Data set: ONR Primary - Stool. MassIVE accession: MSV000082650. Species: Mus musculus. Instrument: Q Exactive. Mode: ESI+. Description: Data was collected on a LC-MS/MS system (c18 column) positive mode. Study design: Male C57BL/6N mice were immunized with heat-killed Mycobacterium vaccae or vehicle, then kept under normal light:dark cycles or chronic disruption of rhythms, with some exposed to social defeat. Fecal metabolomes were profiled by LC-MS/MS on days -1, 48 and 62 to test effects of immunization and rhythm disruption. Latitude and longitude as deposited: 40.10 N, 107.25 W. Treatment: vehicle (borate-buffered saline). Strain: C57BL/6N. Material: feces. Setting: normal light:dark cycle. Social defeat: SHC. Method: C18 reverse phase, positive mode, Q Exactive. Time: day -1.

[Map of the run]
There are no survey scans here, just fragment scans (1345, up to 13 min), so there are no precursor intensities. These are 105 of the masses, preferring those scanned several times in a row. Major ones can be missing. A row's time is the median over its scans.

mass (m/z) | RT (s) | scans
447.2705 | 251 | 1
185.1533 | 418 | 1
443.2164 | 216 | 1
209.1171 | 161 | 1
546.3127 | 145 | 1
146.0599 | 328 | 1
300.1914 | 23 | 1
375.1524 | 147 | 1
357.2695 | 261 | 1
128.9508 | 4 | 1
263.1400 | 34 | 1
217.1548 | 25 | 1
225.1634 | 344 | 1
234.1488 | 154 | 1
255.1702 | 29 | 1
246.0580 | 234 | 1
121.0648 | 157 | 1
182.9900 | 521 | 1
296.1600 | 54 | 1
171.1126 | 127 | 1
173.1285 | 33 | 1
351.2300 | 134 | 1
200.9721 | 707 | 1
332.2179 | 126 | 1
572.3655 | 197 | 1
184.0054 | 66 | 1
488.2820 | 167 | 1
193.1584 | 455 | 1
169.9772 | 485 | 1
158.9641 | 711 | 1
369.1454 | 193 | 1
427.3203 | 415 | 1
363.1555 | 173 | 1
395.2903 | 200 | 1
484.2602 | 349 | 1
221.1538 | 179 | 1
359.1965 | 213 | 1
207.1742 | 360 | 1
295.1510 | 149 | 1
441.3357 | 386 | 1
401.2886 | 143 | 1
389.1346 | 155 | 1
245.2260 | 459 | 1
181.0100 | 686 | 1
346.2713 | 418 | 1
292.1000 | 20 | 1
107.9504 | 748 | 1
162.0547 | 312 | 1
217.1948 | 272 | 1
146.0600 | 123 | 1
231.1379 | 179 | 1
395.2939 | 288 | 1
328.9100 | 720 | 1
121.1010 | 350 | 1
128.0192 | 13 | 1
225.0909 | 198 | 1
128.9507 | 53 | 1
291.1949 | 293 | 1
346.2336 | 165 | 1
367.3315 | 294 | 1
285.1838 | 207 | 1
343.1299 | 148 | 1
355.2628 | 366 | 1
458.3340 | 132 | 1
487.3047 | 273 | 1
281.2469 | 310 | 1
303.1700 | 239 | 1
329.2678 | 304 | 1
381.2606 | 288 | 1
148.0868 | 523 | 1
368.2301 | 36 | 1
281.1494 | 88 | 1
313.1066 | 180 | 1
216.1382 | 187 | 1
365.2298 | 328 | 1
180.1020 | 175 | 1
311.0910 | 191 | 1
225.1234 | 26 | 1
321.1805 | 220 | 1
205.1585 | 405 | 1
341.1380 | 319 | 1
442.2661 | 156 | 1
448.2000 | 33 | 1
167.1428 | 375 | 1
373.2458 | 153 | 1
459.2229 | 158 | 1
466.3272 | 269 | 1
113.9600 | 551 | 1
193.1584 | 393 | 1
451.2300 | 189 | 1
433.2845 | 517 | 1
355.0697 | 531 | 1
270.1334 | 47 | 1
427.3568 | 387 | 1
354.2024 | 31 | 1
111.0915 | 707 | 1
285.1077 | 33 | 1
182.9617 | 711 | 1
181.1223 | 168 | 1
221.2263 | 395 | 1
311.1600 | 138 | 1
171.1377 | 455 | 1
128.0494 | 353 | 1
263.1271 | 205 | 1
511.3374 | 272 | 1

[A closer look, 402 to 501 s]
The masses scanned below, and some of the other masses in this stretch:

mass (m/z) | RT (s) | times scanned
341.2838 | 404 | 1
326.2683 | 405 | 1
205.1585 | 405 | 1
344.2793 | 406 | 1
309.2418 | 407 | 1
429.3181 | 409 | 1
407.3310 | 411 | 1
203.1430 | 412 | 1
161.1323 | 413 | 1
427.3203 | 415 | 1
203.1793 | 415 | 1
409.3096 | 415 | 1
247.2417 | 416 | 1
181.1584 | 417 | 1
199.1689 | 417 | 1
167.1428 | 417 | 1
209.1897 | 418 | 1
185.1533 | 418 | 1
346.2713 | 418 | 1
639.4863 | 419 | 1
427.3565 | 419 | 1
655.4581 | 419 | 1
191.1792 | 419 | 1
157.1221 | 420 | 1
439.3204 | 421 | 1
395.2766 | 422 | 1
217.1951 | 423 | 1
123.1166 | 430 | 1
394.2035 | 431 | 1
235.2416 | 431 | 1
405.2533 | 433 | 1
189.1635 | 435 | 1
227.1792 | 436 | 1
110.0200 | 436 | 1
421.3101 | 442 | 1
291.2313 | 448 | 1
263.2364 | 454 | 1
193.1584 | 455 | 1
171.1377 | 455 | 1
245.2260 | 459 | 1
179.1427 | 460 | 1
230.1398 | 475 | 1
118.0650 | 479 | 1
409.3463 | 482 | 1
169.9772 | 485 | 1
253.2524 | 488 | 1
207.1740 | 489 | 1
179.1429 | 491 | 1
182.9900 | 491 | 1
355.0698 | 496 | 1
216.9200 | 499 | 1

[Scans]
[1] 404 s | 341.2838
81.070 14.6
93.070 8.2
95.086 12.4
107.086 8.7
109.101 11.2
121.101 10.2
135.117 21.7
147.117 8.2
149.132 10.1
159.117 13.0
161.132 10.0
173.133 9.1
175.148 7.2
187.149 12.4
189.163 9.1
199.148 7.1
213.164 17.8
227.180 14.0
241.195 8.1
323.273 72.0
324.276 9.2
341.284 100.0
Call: Composition C24H37O+; not identified further.
Chance of each structure:
  CC(CCC=O)C1CCC2C3CCC4CC(O)CCC4(C)C3=CCC12C as [M+H-H2O]+: 4%
  CC(=O)CCCC1CCC2C3CC=C4CC(O)CCC4(C)C3CCC12C as [M+H-H2O]+: 3%
  Lithocholic acid, CC(CCC(=O)O)C1CCC2C3CCC4CC(O)CCC4(C)C3CCC12C as [M+H-2H2O]+: 3%
  other: 90%
Peak formulas, by exact mass:
  m/z 81.070 C6H9+
  m/z 93.070 C7H9+
  m/z 95.086 C7H11+
  m/z 107.086 C8H11+
  m/z 109.101 C8H13+
  m/z 121.101 C9H13+
  m/z 135.117 C10H15+
  m/z 147.117 C11H15+
  m/z 149.132 C11H17+
  m/z 159.117 C12H15+
  m/z 161.132 C12H17+
  m/z 173.133 C13H17+
  m/z 175.148 C13H19+
  m/z 187.149 C14H19+
  m/z 189.163 C14H21+
  m/z 199.148 C15H19+
  m/z 213.164 C16H21+
  m/z 227.180 C17H23+
  m/z 241.195 C18H25+
  m/z 323.273 C24H35+ (loss of H2O)
  m/z 341.284 precursor

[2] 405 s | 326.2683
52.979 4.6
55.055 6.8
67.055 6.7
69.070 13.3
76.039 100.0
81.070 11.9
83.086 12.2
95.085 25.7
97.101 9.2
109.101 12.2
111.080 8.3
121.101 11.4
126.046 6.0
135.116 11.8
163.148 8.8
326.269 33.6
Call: Composition C19H36NO3+; not identified further. Likely class: Carboxylic acids and derivatives.
Peak formulas, by exact mass:
  m/z 55.055 C4H7+
  m/z 67.055 C5H7+
  m/z 69.070 C5H9+
  m/z 76.039 C2H6NO2+
  m/z 81.070 C6H9+
  m/z 83.086 C6H11+
  m/z 95.085 C7H11+
  m/z 97.101 C7H13+
  m/z 109.101 C8H13+
  m/z 111.080 C7H11O+
  m/z 121.101 C9H13+
  m/z 135.116 C10H15+
  m/z 163.148 C12H19+
  m/z 326.269 precursor

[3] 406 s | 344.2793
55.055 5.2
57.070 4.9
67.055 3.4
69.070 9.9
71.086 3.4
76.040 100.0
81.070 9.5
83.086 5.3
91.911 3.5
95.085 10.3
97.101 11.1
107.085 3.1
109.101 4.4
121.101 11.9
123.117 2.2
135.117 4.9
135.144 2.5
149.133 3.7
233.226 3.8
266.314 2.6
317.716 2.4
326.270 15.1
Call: Composition C19H38NO4+; not identified further. Likely class: Carboxylic acids and derivatives.
Peak formulas, by exact mass:
  m/z 55.055 C4H7+
  m/z 57.070 C4H9+
  m/z 69.070 C5H9+
  m/z 76.040 C2H6NO2+
  m/z 81.070 C6H9+
  m/z 83.086 C6H11+
  m/z 95.085 C7H11+
  m/z 97.101 C7H13+
  m/z 109.101 C8H13+
  m/z 121.101 C9H13+
  m/z 135.117 C10H15+
  m/z 326.270 C19H36NO3+ (loss of H2O)

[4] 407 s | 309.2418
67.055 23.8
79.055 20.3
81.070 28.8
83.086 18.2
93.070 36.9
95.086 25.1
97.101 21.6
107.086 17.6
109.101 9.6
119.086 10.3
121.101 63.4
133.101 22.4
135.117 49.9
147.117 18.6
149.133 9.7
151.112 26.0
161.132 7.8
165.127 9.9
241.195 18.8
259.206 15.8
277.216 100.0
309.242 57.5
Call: Composition C19H33O3+; not identified further.
Peak formulas, by exact mass:
  m/z 67.055 C5H7+
  m/z 79.055 C6H7+
  m/z 81.070 C6H9+
  m/z 83.086 C6H11+
  m/z 93.070 C7H9+
  m/z 95.086 C7H11+
  m/z 97.101 C7H13+
  m/z 107.086 C8H11+
  m/z 109.101 C8H13+
  m/z 119.086 C9H11+
  m/z 121.101 C9H13+
  m/z 133.101 C10H13+
  m/z 135.117 C10H15+
  m/z 147.117 C11H15+
  m/z 149.133 C11H17+
  m/z 151.112 C10H15O+
  m/z 161.132 C12H17+
  m/z 165.127 C11H17O+
  m/z 241.195 C18H25+
  m/z 259.206 C18H27O+
  m/z 277.216 C18H29O2+ (loss of CH4O)
  m/z 309.242 precursor

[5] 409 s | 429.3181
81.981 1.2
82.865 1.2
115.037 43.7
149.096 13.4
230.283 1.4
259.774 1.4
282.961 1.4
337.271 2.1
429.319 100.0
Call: C22H46NaO6+; most likely C22H46O6 as [M+Na]+. No structure assigned.
Peak formulas, by exact mass:
  m/z 115.037 C3H8NaO3+
  m/z 149.096 C10H13O+
  m/z 337.271 C19H38NaO3+ (loss of C3H8O3)
  m/z 429.319 precursor

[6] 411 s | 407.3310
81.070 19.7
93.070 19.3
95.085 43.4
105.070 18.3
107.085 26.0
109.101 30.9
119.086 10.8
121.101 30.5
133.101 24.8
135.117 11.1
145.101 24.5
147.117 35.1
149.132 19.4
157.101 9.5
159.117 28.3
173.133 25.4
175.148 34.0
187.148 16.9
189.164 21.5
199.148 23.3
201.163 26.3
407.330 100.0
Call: Composition C29H43O+; not identified further. Likely class: Prenol lipids.
Peak formulas, by exact mass:
  m/z 81.070 C6H9+
  m/z 93.070 C7H9+
  m/z 95.085 C7H11+
  m/z 105.070 C8H9+
  m/z 107.085 C8H11+
  m/z 109.101 C8H13+
  m/z 119.086 C9H11+
  m/z 121.101 C9H13+
  m/z 133.101 C10H13+
  m/z 135.117 C10H15+
  m/z 145.101 C11H13+
  m/z 147.117 C11H15+
  m/z 149.132 C11H17+
  m/z 157.101 C12H13+
  m/z 159.117 C12H15+
  m/z 173.133 C13H17+
  m/z 175.148 C13H19+
  m/z 187.148 C14H19+
  m/z 189.164 C14H21+
  m/z 199.148 C15H19+
  m/z 201.163 C15H21+
  m/z 407.330 precursor

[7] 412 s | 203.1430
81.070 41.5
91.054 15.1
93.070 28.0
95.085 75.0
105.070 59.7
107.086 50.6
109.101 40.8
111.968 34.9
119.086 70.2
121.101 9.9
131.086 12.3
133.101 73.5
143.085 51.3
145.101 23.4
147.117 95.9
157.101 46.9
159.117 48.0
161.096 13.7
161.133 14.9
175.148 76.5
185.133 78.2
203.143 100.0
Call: Composition C14H19O+; not identified further.
Peak formulas, by exact mass:
  m/z 81.070 C6H9+
  m/z 91.054 C7H7+
  m/z 93.070 C7H9+
  m/z 95.085 C7H11+
  m/z 105.070 C8H9+ (loss of C6H10O)
  m/z 107.086 C8H11+ (loss of C6H8O)
  m/z 109.101 C8H13+ (loss of C6H6O)
  m/z 119.086 C9H11+ (loss of C5H8O)
  m/z 121.101 C9H13+ (loss of C5H6O)
  m/z 131.086 C10H11+ (loss of C4H8O)
  m/z 133.101 C10H13+ (loss of C4H6O)
  m/z 143.085 C11H11+ (loss of C3H8O)
  m/z 145.101 C11H13+ (loss of C3H6O)
  m/z 147.117 C11H15+ (loss of C3H4O)
  m/z 157.101 C12H13+ (loss of C2H6O)
  m/z 159.117 C12H15+ (loss of C2H4O)
  m/z 161.096 C11H13O+ (loss of C3H6)
  m/z 161.133 C12H17+ (loss of C2H2O)
  m/z 175.148 C13H19+ (loss of CO)
  m/z 185.133 C14H17+ (loss of H2O)
  m/z 203.143 precursor

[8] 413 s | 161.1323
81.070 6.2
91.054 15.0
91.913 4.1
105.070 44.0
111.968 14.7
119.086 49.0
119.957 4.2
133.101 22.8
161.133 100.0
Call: Composition C12H17+; not identified further.
Peak formulas, by exact mass:
  m/z 81.070 C6H9+ (loss of C6H8)
  m/z 91.054 C7H7+ (loss of C5H10)
  m/z 105.070 C8H9+ (loss of C4H8)
  m/z 119.086 C9H11+ (loss of C3H6)
  m/z 133.101 C10H13+ (loss of C2H4)
  m/z 161.133 precursor

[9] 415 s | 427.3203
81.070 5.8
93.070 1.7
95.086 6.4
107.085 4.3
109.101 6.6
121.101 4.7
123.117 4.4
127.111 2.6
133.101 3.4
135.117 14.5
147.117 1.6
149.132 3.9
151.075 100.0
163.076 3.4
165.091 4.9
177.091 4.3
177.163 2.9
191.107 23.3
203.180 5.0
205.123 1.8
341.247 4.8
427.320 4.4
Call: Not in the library, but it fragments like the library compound (CC(C)=CCCC(C)=CCCC(C)=CCC=C(C)CCc1cc(O)cc(O)c1O) offset by +28.0313 = +C2H4. 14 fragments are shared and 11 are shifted. That gives C28H42O3 ([M+H]+). The formula is firmer than the structure.
Peak formulas, by exact mass:
  m/z 81.070 C6H9+
  m/z 93.070 C7H9+
  m/z 95.086 C7H11+
  m/z 107.085 C8H11+
  m/z 109.101 C8H13+
  m/z 121.101 C9H13+
  m/z 123.117 C9H15+
  m/z 133.101 C10H13+
  m/z 135.117 C10H15+
  m/z 147.117 C11H15+
  m/z 149.132 C11H17+
  m/z 151.075 C9H11O2+
  m/z 163.076 C10H11O2+
  m/z 165.091 C10H13O2+
  m/z 177.091 C11H13O2+
  m/z 177.163 C13H21+
  m/z 191.107 C12H15O2+
  m/z 203.180 C15H23+
  m/z 205.123 C13H17O2+
  m/z 427.320 precursor

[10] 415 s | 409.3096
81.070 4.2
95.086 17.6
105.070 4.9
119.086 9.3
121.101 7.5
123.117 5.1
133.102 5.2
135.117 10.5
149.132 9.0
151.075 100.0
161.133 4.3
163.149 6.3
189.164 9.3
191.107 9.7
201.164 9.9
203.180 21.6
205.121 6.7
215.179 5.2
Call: Elutes with scan 9, and together they fit one molecule, C28H42O3, as [M+H]+ there and [M+H-H2O]+ here. That would make the ion C28H41O2+.
Peak formulas, by exact mass:
  m/z 81.070 C6H9+
  m/z 95.086 C7H11+
  m/z 105.070 C8H9+
  m/z 119.086 C9H11+
  m/z 121.101 C9H13+
  m/z 123.117 C9H15+
  m/z 133.102 C10H13+
  m/z 135.117 C10H15+
  m/z 149.132 C11H17+
  m/z 151.075 C9H11O2+
  m/z 161.133 C12H17+
  m/z 163.149 C12H19+
  m/z 189.164 C14H21+
  m/z 191.107 C12H15O2+
  m/z 201.164 C15H21+
  m/z 203.180 C15H23+
  m/z 205.121 C13H17O2+
  m/z 215.179 C16H23+

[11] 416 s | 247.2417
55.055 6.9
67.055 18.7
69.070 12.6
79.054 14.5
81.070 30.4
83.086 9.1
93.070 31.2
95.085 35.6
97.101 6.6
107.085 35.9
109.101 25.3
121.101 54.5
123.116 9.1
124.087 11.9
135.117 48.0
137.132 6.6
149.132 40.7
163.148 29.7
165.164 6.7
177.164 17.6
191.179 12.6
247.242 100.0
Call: Composition C18H31+; not identified further.
Peak formulas, by exact mass:
  m/z 55.055 C4H7+
  m/z 67.055 C5H7+
  m/z 69.070 C5H9+
  m/z 79.054 C6H7+
  m/z 81.070 C6H9+
  m/z 83.086 C6H11+
  m/z 93.070 C7H9+
  m/z 95.085 C7H11+
  m/z 97.101 C7H13+
  m/z 107.085 C8H11+
  m/z 109.101 C8H13+
  m/z 121.101 C9H13+
  m/z 123.116 C9H15+
  m/z 135.117 C10H15+
  m/z 137.132 C10H17+
  m/z 149.132 C11H17+ (loss of C7H14)
  m/z 163.148 C12H19+ (loss of C6H12)
  m/z 165.164 C12H21+ (loss of C6H10)
  m/z 177.164 C13H21+ (loss of C5H10)
  m/z 191.179 C14H23+ (loss of C4H8)
  m/z 247.242 precursor

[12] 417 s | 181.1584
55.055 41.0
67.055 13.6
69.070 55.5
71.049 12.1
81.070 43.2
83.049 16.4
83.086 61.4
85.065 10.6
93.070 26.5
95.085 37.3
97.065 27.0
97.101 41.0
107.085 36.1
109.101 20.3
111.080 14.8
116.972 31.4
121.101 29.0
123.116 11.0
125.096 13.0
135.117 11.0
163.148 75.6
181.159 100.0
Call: Composition C12H21O+; not identified further.
Peak formulas, by exact mass:
  m/z 55.055 C4H7+
  m/z 67.055 C5H7+
  m/z 69.070 C5H9+
  m/z 71.049 C4H7O+
  m/z 81.070 C6H9+
  m/z 83.049 C5H7O+ (loss of C7H14)
  m/z 83.086 C6H11+ (loss of C6H10O)
  m/z 85.065 C5H9O+ (loss of C7H12)
  m/z 93.070 C7H9+ (loss of C5H12O)
  m/z 95.085 C7H11+ (loss of C5H10O)
  m/z 97.065 C6H9O+ (loss of C6H12)
  m/z 97.101 C7H13+ (loss of C5H8O)
  m/z 107.085 C8H11+ (loss of C4H10O)
  m/z 109.101 C8H13+ (loss of C4H8O)
  m/z 111.080 C7H11O+ (loss of C5H10)
  m/z 121.101 C9H13+ (loss of C3H8O)
  m/z 123.116 C9H15+ (loss of C3H6O)
  m/z 125.096 C8H13O+ (loss of C4H8)
  m/z 135.117 C10H15+ (loss of C2H6O)
  m/z 163.148 C12H19+ (loss of H2O)
  m/z 181.159 precursor

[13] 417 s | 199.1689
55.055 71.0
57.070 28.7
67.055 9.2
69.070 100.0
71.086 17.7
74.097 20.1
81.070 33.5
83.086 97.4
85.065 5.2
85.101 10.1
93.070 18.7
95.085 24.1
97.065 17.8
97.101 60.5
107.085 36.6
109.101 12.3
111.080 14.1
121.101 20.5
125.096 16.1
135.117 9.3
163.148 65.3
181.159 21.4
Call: Composition C12H23O2+; not identified further.
Peak formulas, by exact mass:
  m/z 55.055 C4H7+
  m/z 57.070 C4H9+
  m/z 67.055 C5H7+
  m/z 69.070 C5H9+
  m/z 71.086 C5H11+
  m/z 81.070 C6H9+
  m/z 83.086 C6H11+
  m/z 85.065 C5H9O+
  m/z 85.101 C6H13+
  m/z 93.070 C7H9+
  m/z 95.085 C7H11+
  m/z 97.065 C6H9O+
  m/z 97.101 C7H13+
  m/z 107.085 C8H11+
  m/z 109.101 C8H13+ (loss of C4H10O2)
  m/z 111.080 C7H11O+ (loss of C5H12O)
  m/z 121.101 C9H13+
  m/z 125.096 C8H13O+ (loss of C4H10O)
  m/z 135.117 C10H15+
  m/z 163.148 C12H19+ (loss of 2 H2O)
  m/z 181.159 C12H21O+ (loss of H2O)

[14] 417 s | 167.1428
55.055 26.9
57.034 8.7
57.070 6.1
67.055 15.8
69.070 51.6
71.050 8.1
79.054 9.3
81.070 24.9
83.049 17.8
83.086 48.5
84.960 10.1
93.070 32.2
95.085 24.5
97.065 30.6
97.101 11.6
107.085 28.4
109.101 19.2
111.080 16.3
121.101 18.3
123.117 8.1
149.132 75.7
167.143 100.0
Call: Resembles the [M+H-2H2O]+ spectrum of 12-Hydroxy lauric acid (O=C(O)CCCCCCCCCCCO, m/z 181.1587); the precursor differs by -CH2. 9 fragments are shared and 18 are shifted. Ion formula C11H19O+.
Peak formulas, by exact mass:
  m/z 55.055 C4H7+
  m/z 57.034 C3H5O+
  m/z 57.070 C4H9+
  m/z 67.055 C5H7+
  m/z 69.070 C5H9+ (loss of C6H10O)
  m/z 71.050 C4H7O+ (loss of C7H12)
  m/z 79.054 C6H7+ (loss of C5H12O)
  m/z 81.070 C6H9+ (loss of C5H10O)
  m/z 83.049 C5H7O+ (loss of C6H12)
  m/z 83.086 C6H11+ (loss of C5H8O)
  m/z 93.070 C7H9+ (loss of C4H10O)
  m/z 95.085 C7H11+ (loss of C4H8O)
  m/z 97.065 C6H9O+ (loss of C5H10)
  m/z 97.101 C7H13+ (loss of C4H6O)
  m/z 107.085 C8H11+ (loss of C3H8O)
  m/z 109.101 C8H13+ (loss of C3H6O)
  m/z 111.080 C7H11O+ (loss of C4H8)
  m/z 121.101 C9H13+ (loss of C2H6O)
  m/z 123.117 C9H15+ (loss of C2H4O)
  m/z 149.132 C11H17+ (loss of H2O)
  m/z 167.143 precursor

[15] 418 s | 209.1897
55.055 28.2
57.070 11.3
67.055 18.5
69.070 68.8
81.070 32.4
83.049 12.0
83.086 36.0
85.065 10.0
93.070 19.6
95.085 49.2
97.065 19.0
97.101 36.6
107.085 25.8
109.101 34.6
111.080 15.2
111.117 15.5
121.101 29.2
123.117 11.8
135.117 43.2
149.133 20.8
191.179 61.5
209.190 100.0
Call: Composition C14H25O+; not identified further. Likely class: Fatty Acyls.
Peak formulas, by exact mass:
  m/z 55.055 C4H7+
  m/z 57.070 C4H9+
  m/z 67.055 C5H7+
  m/z 69.070 C5H9+
  m/z 81.070 C6H9+
  m/z 83.049 C5H7O+
  m/z 83.086 C6H11+
  m/z 85.065 C5H9O+
  m/z 93.070 C7H9+
  m/z 95.085 C7H11+
  m/z 97.065 C6H9O+
  m/z 97.101 C7H13+
  m/z 107.085 C8H11+
  m/z 109.101 C8H13+
  m/z 111.080 C7H11O+ (loss of C7H14)
  m/z 111.117 C8H15+ (loss of C6H10O)
  m/z 121.101 C9H13+ (loss of C5H12O)
  m/z 123.117 C9H15+ (loss of C5H10O)
  m/z 135.117 C10H15+ (loss of C4H10O)
  m/z 149.133 C11H17+ (loss of C3H8O)
  m/z 191.179 C14H23+ (loss of H2O)
  m/z 209.190 precursor

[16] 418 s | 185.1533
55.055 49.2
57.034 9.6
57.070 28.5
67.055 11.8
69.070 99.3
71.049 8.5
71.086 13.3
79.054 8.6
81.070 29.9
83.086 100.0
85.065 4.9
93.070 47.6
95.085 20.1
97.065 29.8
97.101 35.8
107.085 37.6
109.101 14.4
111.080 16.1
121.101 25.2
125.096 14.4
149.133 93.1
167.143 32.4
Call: Likely delta-Undecalactone, CCCCCCC1CCCC(=O)O1 or a close isomer (C11H20O2, [M+H]+).
Chance of each structure:
  delta-Undecalactone, CCCCCCC1CCCC(=O)O1 as [M+H]+: 31%
  11-hydroxyundecanoic acid, O=C(O)CCCCCCCCCCO as [M+H-H2O]+: 6%
  CCCCCCC1(C)CCC(=O)O1 as [M+H]+: 4%
  other: 59%
Peak formulas, by exact mass:
  m/z 55.055 C4H7+
  m/z 57.034 C3H5O+
  m/z 57.070 C4H9+
  m/z 67.055 C5H7+
  m/z 69.070 C5H9+
  m/z 71.049 C4H7O+
  m/z 71.086 C5H11+
  m/z 79.054 C6H7+
  m/z 81.070 C6H9+
  m/z 83.086 C6H11+
  m/z 85.065 C5H9O+
  m/z 93.070 C7H9+
  m/z 95.085 C7H11+ (loss of C4H10O2)
  m/z 97.065 C6H9O+ (loss of C5H12O)
  m/z 97.101 C7H13+ (loss of C4H8O2)
  m/z 107.085 C8H11+
  m/z 109.101 C8H13+ (loss of C3H8O2)
  m/z 111.080 C7H11O+ (loss of C4H10O)
  m/z 121.101 C9H13+
  m/z 125.096 C8H13O+ (loss of C3H8O)
  m/z 149.133 C11H17+ (loss of 2 H2O)
  m/z 167.143 C11H19O+ (loss of H2O)

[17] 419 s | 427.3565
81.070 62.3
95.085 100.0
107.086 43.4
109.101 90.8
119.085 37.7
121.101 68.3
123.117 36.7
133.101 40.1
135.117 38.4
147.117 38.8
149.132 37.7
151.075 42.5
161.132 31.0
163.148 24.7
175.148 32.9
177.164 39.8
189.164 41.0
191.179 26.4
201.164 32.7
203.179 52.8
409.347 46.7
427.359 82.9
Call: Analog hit: 24(S)-hydroxycholesterol | CC(C)C(O)CCC(C)C1CCC2C3CC=C4CC(O)CCC4(C)C3CCC12C | [M+H-H2O]+ | delta +42.0106 | +C2H2O. (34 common, 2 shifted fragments) That gives C29H47O2+. Treat the relationship as a lead only.
Peak formulas, by exact mass:
  m/z 81.070 C6H9+
  m/z 95.085 C7H11+
  m/z 107.086 C8H11+
  m/z 109.101 C8H13+
  m/z 119.085 C9H11+
  m/z 121.101 C9H13+
  m/z 123.117 C9H15+
  m/z 133.101 C10H13+
  m/z 135.117 C10H15+
  m/z 147.117 C11H15+
  m/z 149.132 C11H17+
  m/z 161.132 C12H17+
  m/z 163.148 C12H19+
  m/z 175.148 C13H19+
  m/z 177.164 C13H21+
  m/z 189.164 C14H21+
  m/z 191.179 C14H23+
  m/z 201.164 C15H21+
  m/z 203.179 C15H23+
  m/z 409.347 C29H45O+ (loss of H2O)
  m/z 427.359 precursor

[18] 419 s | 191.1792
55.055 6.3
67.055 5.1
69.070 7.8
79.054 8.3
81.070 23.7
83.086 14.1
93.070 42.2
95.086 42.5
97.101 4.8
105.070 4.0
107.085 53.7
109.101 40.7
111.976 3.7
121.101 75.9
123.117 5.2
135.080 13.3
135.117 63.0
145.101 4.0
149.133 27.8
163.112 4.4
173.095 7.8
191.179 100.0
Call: Composition C14H23+; not identified further.
Peak formulas, by exact mass:
  m/z 55.055 C4H7+
  m/z 67.055 C5H7+
  m/z 69.070 C5H9+
  m/z 79.054 C6H7+
  m/z 81.070 C6H9+
  m/z 83.086 C6H11+
  m/z 93.070 C7H9+ (loss of C7H14)
  m/z 95.086 C7H11+ (loss of C7H12)
  m/z 97.101 C7H13+ (loss of C7H10)
  m/z 105.070 C8H9+ (loss of C6H14)
  m/z 107.085 C8H11+ (loss of C6H12)
  m/z 109.101 C8H13+ (loss of C6H10)
  m/z 121.101 C9H13+ (loss of C5H10)
  m/z 123.117 C9H15+ (loss of C5H8)
  m/z 135.117 C10H15+ (loss of C4H8)
  m/z 149.133 C11H17+ (loss of C3H6)
  m/z 191.179 precursor

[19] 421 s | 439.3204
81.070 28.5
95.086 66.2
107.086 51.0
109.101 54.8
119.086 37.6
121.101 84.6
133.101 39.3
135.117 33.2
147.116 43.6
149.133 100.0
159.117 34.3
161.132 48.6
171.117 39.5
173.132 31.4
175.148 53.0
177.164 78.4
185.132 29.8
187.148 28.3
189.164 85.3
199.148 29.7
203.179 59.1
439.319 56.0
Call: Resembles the [M+H-H2O]+ spectrum of a known compound (CC(=CCCC(C)C1CCC2(C)C3=CCC4C(C)(C)C(=O)CCC4(C)C3CCC12C)C(=O)O, m/z 437.3414); the precursor differs by +O -CH2. 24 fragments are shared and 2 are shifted. Ion formula C29H43O3+. The link is tentative.
Peak formulas, by exact mass:
  m/z 81.070 C6H9+
  m/z 95.086 C7H11+
  m/z 107.086 C8H11+
  m/z 109.101 C8H13+
  m/z 119.086 C9H11+
  m/z 121.101 C9H13+
  m/z 133.101 C10H13+
  m/z 135.117 C10H15+
  m/z 147.116 C11H15+
  m/z 149.133 C11H17+
  m/z 159.117 C12H15+
  m/z 161.132 C12H17+
  m/z 171.117 C13H15+
  m/z 173.132 C13H17+
  m/z 175.148 C13H19+
  m/z 185.132 C14H17+
  m/z 187.148 C14H19+
  m/z 189.164 C14H21+
  m/z 203.179 C15H23+
  m/z 439.319 precursor

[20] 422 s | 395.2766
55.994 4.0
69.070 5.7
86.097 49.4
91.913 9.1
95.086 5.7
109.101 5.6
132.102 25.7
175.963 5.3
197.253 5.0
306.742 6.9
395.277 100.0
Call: Low-mass fragments fit 132.102 C6H14NO2+, 109.101 C8H13+, 95.086 C7H11+, 86.097 C5H12N+, 69.070 C5H9+. Commonly read as 86.097 (leucine or isoleucine immonium), though other structures fit.

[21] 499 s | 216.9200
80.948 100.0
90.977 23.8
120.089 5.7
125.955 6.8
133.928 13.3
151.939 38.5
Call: Reads as inorganic or metal-containing ion.

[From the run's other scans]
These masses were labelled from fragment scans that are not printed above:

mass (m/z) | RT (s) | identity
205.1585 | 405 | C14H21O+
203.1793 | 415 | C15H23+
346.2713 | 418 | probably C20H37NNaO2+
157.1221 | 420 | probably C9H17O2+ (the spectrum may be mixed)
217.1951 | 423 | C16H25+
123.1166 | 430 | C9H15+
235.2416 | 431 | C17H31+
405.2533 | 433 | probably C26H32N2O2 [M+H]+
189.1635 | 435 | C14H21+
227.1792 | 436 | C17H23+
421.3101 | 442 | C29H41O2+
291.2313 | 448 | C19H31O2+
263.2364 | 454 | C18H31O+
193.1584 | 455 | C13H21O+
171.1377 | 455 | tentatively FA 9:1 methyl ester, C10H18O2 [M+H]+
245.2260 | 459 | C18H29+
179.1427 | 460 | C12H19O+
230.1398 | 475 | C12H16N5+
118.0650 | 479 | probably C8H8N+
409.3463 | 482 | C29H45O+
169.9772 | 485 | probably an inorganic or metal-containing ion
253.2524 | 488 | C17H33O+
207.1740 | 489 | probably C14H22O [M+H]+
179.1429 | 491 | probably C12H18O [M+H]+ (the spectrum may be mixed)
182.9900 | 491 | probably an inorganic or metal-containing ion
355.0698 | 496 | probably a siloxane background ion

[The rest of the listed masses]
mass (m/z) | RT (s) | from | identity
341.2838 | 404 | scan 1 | C24H37O+
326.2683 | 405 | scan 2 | C19H36NO3+
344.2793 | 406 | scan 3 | C19H38NO4+
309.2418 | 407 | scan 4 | C19H33O3+
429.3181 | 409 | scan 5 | probably C22H46O6 [M+Na]+
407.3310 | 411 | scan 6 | C29H43O+
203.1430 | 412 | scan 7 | C14H19O+
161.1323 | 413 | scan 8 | C12H17+
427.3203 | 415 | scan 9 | probably C28H42O3 [M+H]+
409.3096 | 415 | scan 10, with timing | probably [M+H-H2O]+ of the molecule that gives 427.3203 (C28H42O3)
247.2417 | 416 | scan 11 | C18H31+
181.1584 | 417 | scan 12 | C12H21O+
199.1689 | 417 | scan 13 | C12H23O2+
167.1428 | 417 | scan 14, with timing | probably [M+H-H2O]+ of the molecule that gives 185.1533 (likely delta-Undecalactone or an isomer)
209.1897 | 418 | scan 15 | C14H25O+
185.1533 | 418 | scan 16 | likely delta-Undecalactone or an isomer, C11H20O2 [M+H]+
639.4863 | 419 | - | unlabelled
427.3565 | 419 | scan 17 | C29H47O2+
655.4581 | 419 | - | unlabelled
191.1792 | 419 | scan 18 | C14H23+
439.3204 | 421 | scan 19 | C29H43O3+
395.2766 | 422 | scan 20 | unlabelled
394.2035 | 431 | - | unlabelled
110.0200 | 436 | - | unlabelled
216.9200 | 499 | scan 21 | probably an inorganic or metal-containing ion

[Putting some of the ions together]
- At 415 s, 2 masses probably come from one molecule, C28H42O3: 427.3203 [M+H]+ and 409.3096 [M+H-H2O]+.
- At 418 s, 2 masses probably come from one molecule, likely delta-Undecalactone or an isomer (C11H20O2): 185.1533 [M+H]+ and 167.1428 [M+H-H2O]+.